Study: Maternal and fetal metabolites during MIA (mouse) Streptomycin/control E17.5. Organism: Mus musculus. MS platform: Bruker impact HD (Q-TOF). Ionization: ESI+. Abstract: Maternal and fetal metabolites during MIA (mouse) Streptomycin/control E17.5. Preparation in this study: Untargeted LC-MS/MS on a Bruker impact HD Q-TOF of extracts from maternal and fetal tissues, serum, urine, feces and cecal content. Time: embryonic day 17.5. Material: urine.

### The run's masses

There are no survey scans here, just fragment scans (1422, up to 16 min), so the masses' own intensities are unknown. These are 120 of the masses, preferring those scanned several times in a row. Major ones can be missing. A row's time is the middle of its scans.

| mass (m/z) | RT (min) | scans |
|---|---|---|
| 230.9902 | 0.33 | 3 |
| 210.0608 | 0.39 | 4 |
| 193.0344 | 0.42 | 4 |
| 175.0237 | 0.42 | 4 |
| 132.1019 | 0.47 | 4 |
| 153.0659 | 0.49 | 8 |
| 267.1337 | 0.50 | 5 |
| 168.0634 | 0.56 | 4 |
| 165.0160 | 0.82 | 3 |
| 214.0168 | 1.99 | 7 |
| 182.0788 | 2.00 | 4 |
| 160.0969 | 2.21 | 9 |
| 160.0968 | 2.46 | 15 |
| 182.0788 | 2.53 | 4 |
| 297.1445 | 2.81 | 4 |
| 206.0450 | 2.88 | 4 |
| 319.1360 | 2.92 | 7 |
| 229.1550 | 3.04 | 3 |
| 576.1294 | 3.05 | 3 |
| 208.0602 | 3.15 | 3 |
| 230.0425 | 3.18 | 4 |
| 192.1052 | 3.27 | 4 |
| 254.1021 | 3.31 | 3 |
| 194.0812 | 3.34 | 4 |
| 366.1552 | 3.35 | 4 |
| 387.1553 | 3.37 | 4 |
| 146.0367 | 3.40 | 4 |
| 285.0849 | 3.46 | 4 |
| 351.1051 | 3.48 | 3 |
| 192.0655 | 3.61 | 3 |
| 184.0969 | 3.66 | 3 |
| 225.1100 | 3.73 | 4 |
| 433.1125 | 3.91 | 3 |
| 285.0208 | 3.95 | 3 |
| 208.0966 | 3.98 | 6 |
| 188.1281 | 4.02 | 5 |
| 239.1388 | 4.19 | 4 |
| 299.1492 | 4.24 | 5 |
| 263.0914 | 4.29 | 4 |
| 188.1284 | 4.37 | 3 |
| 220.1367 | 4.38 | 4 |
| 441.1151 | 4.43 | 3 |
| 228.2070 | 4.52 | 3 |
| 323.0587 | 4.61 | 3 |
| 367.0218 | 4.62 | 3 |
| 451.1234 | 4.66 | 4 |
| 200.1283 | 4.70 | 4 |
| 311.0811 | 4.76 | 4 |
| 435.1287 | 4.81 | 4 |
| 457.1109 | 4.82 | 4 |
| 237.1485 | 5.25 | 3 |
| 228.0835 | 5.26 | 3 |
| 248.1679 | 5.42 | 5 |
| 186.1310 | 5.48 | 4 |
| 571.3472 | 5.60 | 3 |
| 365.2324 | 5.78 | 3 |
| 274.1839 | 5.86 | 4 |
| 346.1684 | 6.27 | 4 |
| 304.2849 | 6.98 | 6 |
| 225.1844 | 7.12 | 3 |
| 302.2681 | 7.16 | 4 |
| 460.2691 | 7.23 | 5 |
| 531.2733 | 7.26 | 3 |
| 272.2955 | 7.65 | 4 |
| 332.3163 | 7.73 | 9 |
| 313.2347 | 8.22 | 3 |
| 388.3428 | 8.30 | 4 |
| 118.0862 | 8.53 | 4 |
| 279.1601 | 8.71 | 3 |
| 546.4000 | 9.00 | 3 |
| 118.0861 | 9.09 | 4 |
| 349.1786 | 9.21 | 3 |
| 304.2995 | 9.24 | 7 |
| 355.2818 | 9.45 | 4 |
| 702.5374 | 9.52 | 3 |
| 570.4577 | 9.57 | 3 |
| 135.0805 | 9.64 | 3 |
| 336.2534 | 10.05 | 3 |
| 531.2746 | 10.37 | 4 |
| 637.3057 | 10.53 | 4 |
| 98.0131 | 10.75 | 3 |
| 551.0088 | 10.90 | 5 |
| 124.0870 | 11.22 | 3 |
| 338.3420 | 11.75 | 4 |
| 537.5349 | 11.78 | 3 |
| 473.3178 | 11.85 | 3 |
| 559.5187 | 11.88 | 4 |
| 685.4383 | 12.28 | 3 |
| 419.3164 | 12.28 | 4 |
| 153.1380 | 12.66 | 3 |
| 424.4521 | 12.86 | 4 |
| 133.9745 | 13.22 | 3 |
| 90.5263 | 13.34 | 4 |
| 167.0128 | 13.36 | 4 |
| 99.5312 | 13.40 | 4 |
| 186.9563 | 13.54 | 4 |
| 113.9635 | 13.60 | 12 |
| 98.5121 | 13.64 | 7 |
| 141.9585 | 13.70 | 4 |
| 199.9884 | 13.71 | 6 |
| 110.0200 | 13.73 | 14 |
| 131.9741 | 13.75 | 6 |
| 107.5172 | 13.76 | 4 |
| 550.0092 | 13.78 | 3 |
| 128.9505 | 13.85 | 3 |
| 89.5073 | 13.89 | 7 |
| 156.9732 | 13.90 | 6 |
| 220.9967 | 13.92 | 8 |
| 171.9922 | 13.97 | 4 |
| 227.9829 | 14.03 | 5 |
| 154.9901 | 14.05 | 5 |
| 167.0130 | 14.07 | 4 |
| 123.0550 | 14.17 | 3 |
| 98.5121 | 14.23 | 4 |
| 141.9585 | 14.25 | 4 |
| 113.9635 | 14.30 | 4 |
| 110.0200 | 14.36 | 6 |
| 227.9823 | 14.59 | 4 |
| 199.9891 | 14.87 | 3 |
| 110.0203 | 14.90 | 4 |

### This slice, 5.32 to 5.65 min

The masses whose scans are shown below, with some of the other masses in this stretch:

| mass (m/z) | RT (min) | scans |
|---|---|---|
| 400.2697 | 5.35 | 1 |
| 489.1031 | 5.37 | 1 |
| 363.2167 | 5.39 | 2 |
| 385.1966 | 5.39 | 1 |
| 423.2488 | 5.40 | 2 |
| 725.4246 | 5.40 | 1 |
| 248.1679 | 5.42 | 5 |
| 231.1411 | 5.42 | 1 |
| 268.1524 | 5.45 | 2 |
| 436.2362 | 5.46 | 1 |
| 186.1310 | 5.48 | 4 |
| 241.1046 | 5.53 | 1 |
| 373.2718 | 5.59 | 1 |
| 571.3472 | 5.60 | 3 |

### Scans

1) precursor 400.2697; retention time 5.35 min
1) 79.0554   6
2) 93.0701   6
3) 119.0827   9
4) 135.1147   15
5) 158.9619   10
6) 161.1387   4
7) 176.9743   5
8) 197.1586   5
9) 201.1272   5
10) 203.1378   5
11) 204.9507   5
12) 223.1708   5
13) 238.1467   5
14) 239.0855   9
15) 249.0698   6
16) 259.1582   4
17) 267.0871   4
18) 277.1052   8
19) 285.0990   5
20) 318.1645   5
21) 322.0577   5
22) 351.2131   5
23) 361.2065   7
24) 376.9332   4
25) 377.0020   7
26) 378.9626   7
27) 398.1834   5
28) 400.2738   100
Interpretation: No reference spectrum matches. Formula: undetermined. Fragments with one fitting formula: 93.0701 C7H9+, 79.0554 C6H7+.

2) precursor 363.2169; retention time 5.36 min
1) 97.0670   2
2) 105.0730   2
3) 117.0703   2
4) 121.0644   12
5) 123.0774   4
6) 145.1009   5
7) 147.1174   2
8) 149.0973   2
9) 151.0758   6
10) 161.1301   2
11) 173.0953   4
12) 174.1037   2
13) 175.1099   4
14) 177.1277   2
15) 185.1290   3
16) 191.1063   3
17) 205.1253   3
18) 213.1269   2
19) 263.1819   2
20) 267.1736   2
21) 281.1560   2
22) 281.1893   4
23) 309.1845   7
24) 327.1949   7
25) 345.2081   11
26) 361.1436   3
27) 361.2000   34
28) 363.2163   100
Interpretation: Ion formula C21H31O5+; adduct and structure open. Confidence 1.00.
Peak assignments:
  363.2163 precursor
  345.2081 C21H29O4+ (loss of H2O)
  327.1949 C21H27O3+ (loss of 2 H2O)
  309.1845 C21H25O2+ (loss of 3 H2O)
  281.1893 C20H25O+
  281.1560 C19H21O2+
  267.1736 C19H23O+
  263.1819 C20H23+
  213.1269 C15H17O+
  191.1063 C12H15O2+
  177.1277 C12H17O+
  173.0953 C12H13O+
  151.0758 C9H11O2+
  149.0973 C10H13O+
  147.1174 C11H15+
  145.1009 C11H13+
  121.0644 C8H9O+
  117.0703 C9H9+

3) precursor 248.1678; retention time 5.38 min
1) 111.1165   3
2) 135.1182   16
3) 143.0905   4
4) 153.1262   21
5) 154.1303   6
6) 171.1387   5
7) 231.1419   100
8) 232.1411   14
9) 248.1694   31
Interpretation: Tentative composition C12H26NO2S+. Confidence 0.80.
Peak assignments:
  248.1694 precursor
  231.1419 C12H23O2S+ (loss of NH3)
  171.1387 C10H19O2+ (loss of C2H7NS)
  135.1182 C10H15+

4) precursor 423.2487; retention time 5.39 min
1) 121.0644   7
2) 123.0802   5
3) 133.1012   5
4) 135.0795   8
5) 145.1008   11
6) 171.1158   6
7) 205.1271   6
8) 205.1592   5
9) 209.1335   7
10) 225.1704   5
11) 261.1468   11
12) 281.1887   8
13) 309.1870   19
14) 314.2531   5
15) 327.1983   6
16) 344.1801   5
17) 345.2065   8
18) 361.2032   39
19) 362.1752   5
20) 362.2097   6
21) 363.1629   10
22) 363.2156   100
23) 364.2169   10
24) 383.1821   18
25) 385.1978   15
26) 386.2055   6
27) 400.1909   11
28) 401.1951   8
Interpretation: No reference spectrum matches. Tentative formulas, best first: C22H35N2O6+, score 0.10.

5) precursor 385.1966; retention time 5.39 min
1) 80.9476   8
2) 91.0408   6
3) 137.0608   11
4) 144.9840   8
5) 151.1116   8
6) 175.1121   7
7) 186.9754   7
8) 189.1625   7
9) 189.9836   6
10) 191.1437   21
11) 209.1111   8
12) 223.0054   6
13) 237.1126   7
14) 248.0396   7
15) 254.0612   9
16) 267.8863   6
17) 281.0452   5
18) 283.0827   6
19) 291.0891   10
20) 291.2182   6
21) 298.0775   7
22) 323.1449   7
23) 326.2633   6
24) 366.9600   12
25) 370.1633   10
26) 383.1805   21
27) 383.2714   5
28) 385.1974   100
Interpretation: Tentative composition C21H30NaO5+. Another ion of the same compound would help confirm this.

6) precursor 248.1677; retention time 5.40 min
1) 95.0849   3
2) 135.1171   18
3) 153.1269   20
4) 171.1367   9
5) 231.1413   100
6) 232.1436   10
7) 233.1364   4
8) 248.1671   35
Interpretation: Tentative composition C12H26NO2S+. Confidence 0.80.
Peak assignments:
  248.1671 precursor
  231.1413 C12H23O2S+ (loss of NH3)
  153.1269 C10H17O+
  135.1171 C10H15+

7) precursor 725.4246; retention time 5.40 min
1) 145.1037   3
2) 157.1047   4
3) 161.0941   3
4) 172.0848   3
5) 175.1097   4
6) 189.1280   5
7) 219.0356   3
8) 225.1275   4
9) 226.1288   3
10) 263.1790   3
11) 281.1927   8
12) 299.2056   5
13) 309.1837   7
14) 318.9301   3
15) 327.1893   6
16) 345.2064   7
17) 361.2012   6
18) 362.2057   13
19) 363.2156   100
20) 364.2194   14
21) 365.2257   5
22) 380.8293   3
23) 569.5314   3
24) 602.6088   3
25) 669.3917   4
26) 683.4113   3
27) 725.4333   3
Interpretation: Tentative composition C42H61O10+. Confidence 0.61.
Peak assignments:
  725.4333 precursor
  363.2156 C21H31O5+
  361.2012 C21H29O5+
  345.2064 C21H29O4+
  309.1837 C21H25O2+
  281.1927 C20H25O+
  189.1280 C13H17O+

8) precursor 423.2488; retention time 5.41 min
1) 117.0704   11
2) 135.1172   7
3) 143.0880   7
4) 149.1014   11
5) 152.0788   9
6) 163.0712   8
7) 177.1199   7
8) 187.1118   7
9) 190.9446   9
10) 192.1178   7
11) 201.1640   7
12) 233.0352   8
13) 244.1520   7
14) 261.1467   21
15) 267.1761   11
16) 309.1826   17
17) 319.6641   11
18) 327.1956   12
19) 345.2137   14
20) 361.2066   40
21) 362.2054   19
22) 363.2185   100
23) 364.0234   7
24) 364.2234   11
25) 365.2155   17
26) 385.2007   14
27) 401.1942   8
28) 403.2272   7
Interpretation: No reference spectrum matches. Formula: undetermined. Fragments with one fitting formula: 135.1172 C10H15+, 117.0704 C9H9+.

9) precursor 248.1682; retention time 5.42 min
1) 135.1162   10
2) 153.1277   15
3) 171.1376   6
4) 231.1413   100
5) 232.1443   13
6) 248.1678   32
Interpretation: Tentative composition C12H26NO2S+. Confidence 0.80.
Peak assignments:
  248.1678 precursor
  231.1413 C12H23O2S+ (loss of NH3)
  171.1376 C10H19O2+ (loss of C2H7NS)
  153.1277 C10H17O+
  135.1162 C10H15+

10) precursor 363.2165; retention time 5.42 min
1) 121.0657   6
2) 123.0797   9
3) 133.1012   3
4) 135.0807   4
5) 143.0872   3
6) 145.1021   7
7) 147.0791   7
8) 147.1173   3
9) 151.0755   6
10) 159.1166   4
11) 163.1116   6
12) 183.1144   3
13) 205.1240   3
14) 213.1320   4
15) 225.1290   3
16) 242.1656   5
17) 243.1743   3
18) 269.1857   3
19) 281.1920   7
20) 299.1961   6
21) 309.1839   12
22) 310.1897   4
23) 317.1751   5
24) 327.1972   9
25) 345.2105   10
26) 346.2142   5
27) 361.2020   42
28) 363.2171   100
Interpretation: Ion C21H31O5+, likely [M+H]+ of C21H30O5; structure open. A better scan would help confirm this. Confidence 0.71.
Peak assignments:
  363.2171 precursor
  327.1972 C21H27O3+ (loss of 2 H2O)
  317.1751 C19H25O4+ (loss of C2H6O)
  309.1839 C21H25O2+ (loss of 3 H2O)
  281.1920 C20H25O+
  243.1743 C17H23O+
  205.1240 C13H17O2+
  163.1116 C11H15O+
  159.1166 C12H15+
  151.0755 C9H11O2+
  147.1173 C11H15+
  145.1021 C11H13+
  135.0807 C9H11O+
  133.1012 C10H13+
  123.0797 C8H11O+
  121.0657 C8H9O+
Possible structures for C21H30O5 [M+H]+ (probability):
  18-hydroxycorticosterone, CC12CCC(=O)C=C1CCC1C2C(O)CC2(CO)C(C(=O)CO)CCC12 (0.22)
  17,21-dihydroxy-5beta-pregnane-3,11,20-trione, CC12CCC(=O)CC1CCC1C2C(=O)CC2(C)C1CCC2(O)C(=O)CO (0.08)
  Hydrocortisone, CC12CCC(=O)C=C1CCC1C2C(O)CC2(C)C1CCC2(O)C(=O)CO (0.07)
  not listed (0.63)

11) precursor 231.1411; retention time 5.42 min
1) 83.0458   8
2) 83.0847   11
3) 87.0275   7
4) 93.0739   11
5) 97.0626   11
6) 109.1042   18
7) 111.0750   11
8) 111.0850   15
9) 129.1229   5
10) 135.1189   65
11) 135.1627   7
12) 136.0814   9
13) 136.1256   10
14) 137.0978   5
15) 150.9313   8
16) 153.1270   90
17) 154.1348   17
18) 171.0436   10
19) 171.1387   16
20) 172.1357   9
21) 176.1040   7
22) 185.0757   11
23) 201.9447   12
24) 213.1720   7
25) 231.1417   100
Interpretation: Ion formula C12H23O2S+; adduct and structure open. A better scan would help confirm this.

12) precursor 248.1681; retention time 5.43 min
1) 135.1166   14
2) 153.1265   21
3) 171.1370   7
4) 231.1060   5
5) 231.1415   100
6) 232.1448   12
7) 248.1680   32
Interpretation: Tentative composition C12H26NO2S+. Confidence 0.80.
Peak assignments:
  248.1680 precursor
  231.1415 C12H23O2S+ (loss of NH3)
  171.1370 C10H19O2+ (loss of C2H7NS)
  153.1265 C10H17O+
  135.1166 C10H15+

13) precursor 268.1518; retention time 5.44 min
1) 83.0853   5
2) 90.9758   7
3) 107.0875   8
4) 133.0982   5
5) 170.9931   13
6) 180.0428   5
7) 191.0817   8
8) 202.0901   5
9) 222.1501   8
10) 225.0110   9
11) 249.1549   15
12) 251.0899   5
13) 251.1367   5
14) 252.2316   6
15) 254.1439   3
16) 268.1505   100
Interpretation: Ion formula C12H23NNaO4+; adduct and structure open. Another ion of the same compound would help confirm this.

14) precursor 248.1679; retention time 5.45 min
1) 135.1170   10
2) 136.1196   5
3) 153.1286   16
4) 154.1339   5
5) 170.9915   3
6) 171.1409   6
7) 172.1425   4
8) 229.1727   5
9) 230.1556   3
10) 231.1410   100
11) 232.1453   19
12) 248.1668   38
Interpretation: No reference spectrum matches. Tentative formulas, best first: C12H26NO2S+, score 0.65. The first would be C12H25NO2S as [M+H]+. Under C12H26NO2S+: peaks explained: 231.1410 C12H23O2S+, 153.1286 C10H17O+, 135.1170 C10H15+. Precursor loses NH3 to 231.1410.

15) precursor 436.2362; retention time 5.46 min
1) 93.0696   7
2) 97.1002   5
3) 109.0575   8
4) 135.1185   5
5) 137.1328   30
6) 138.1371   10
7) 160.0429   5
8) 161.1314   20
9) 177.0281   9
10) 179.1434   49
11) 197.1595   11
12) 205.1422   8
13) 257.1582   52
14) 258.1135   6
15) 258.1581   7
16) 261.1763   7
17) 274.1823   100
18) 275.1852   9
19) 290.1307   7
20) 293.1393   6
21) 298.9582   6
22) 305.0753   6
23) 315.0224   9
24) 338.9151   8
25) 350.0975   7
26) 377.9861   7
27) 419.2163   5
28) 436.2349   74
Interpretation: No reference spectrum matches. Formula: undetermined. Precursor loses C6H10O5 to 274.1823. Fragments with one fitting formula: 137.1328 C10H17+, 135.1185 C10H15+, 97.1002 C7H13+.

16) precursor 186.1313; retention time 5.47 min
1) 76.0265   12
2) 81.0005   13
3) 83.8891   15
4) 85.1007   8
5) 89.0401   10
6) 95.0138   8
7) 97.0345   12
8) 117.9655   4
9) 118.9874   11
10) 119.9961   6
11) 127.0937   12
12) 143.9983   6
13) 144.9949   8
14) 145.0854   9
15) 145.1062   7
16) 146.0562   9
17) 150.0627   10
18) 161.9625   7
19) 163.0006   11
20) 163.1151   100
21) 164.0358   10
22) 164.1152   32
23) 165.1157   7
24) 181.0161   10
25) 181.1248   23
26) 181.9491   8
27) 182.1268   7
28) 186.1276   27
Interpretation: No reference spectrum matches. Formula: undetermined. Fragments with one fitting formula: 85.1007 C6H13+.

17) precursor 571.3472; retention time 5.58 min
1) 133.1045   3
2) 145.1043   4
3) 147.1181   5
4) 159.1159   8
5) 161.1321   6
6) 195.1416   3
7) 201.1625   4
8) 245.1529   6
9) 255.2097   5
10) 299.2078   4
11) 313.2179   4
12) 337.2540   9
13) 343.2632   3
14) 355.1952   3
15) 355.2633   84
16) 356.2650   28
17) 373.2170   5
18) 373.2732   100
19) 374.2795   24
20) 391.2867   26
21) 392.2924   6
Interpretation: Tentatively CC(CCC(=O)O)C1CCC2C3C(O)CC4CC(OC5OC(CO)C(O)C(O)C5O)CCC4(C)C3CC(O)C12C or a related isomer (C30H50O10, [M+H]+).

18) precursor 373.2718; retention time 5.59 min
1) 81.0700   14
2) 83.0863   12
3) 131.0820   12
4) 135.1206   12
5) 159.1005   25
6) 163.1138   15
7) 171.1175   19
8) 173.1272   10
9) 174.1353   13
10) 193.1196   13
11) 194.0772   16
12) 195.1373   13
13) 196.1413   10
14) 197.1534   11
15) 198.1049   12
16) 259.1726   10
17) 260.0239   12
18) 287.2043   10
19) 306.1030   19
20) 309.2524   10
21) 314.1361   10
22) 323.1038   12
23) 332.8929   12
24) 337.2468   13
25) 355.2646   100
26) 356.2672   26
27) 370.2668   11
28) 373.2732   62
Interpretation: Ion formula C24H37O3+; adduct and structure open. A better scan would help confirm this.

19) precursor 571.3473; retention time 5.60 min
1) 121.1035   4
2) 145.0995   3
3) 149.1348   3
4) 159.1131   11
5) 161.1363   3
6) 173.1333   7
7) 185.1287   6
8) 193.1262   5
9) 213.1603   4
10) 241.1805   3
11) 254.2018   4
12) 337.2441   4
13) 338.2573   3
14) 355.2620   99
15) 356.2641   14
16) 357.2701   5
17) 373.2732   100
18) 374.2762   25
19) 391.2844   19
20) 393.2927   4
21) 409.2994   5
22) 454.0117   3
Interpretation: Tentatively CC(CCC(=O)O)C1CCC2C3C(O)CC4CC(OC5OC(CO)C(O)C(O)C5O)CCC4(C)C3CC(O)C12C or a related isomer (C30H50O10, [M+H]+). Much of the strong signal is not assigned to this ion.

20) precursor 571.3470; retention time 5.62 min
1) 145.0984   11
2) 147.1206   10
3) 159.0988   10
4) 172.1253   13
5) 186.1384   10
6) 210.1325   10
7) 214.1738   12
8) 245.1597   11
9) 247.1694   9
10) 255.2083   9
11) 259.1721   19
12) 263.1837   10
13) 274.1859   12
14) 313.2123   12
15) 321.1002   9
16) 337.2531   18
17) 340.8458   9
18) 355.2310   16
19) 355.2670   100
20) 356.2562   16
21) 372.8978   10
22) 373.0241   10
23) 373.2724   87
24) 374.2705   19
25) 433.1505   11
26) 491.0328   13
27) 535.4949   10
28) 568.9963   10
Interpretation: Ion formula C30H51O10+; adduct and structure open. A better scan would help confirm this.

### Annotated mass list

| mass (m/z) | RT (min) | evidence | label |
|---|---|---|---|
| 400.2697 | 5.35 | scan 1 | unknown |
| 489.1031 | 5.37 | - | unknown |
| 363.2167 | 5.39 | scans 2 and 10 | probably C21H30O5 [M+H]+ |
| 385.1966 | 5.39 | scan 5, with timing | probably [M+Na]+ of the molecule that gives 363.2167 (C21H30O5) |
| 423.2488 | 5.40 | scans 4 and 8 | unknown |
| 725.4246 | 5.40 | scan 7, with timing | probably [2M+H]+ of the molecule that gives 363.2167 (C21H30O5) |
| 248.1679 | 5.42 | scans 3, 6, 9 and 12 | tentatively C12H26NO2S+ |
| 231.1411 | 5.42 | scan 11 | probably C12H23O2S+ |
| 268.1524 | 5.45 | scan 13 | probably C12H23NNaO4+ |
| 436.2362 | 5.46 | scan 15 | unknown |
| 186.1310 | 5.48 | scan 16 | unknown |
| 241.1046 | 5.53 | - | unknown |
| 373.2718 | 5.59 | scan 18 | probably C24H37O3+ |
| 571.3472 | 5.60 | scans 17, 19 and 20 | tentatively CC(CCC(=O)O)C1CCC2C3C(O)CC4CC(OC5OC(CO)C(O)C(O)C5O)CCC4(C)C3CC(O)C12C or an isomer, C30H50O10 [M+H]+ |

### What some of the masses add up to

- At 5.39 min, 3 masses probably come from one molecule, C21H30O5: 363.2167 [M+H]+, 385.1966 [M+Na]+ and 725.4246 [2M+H]+.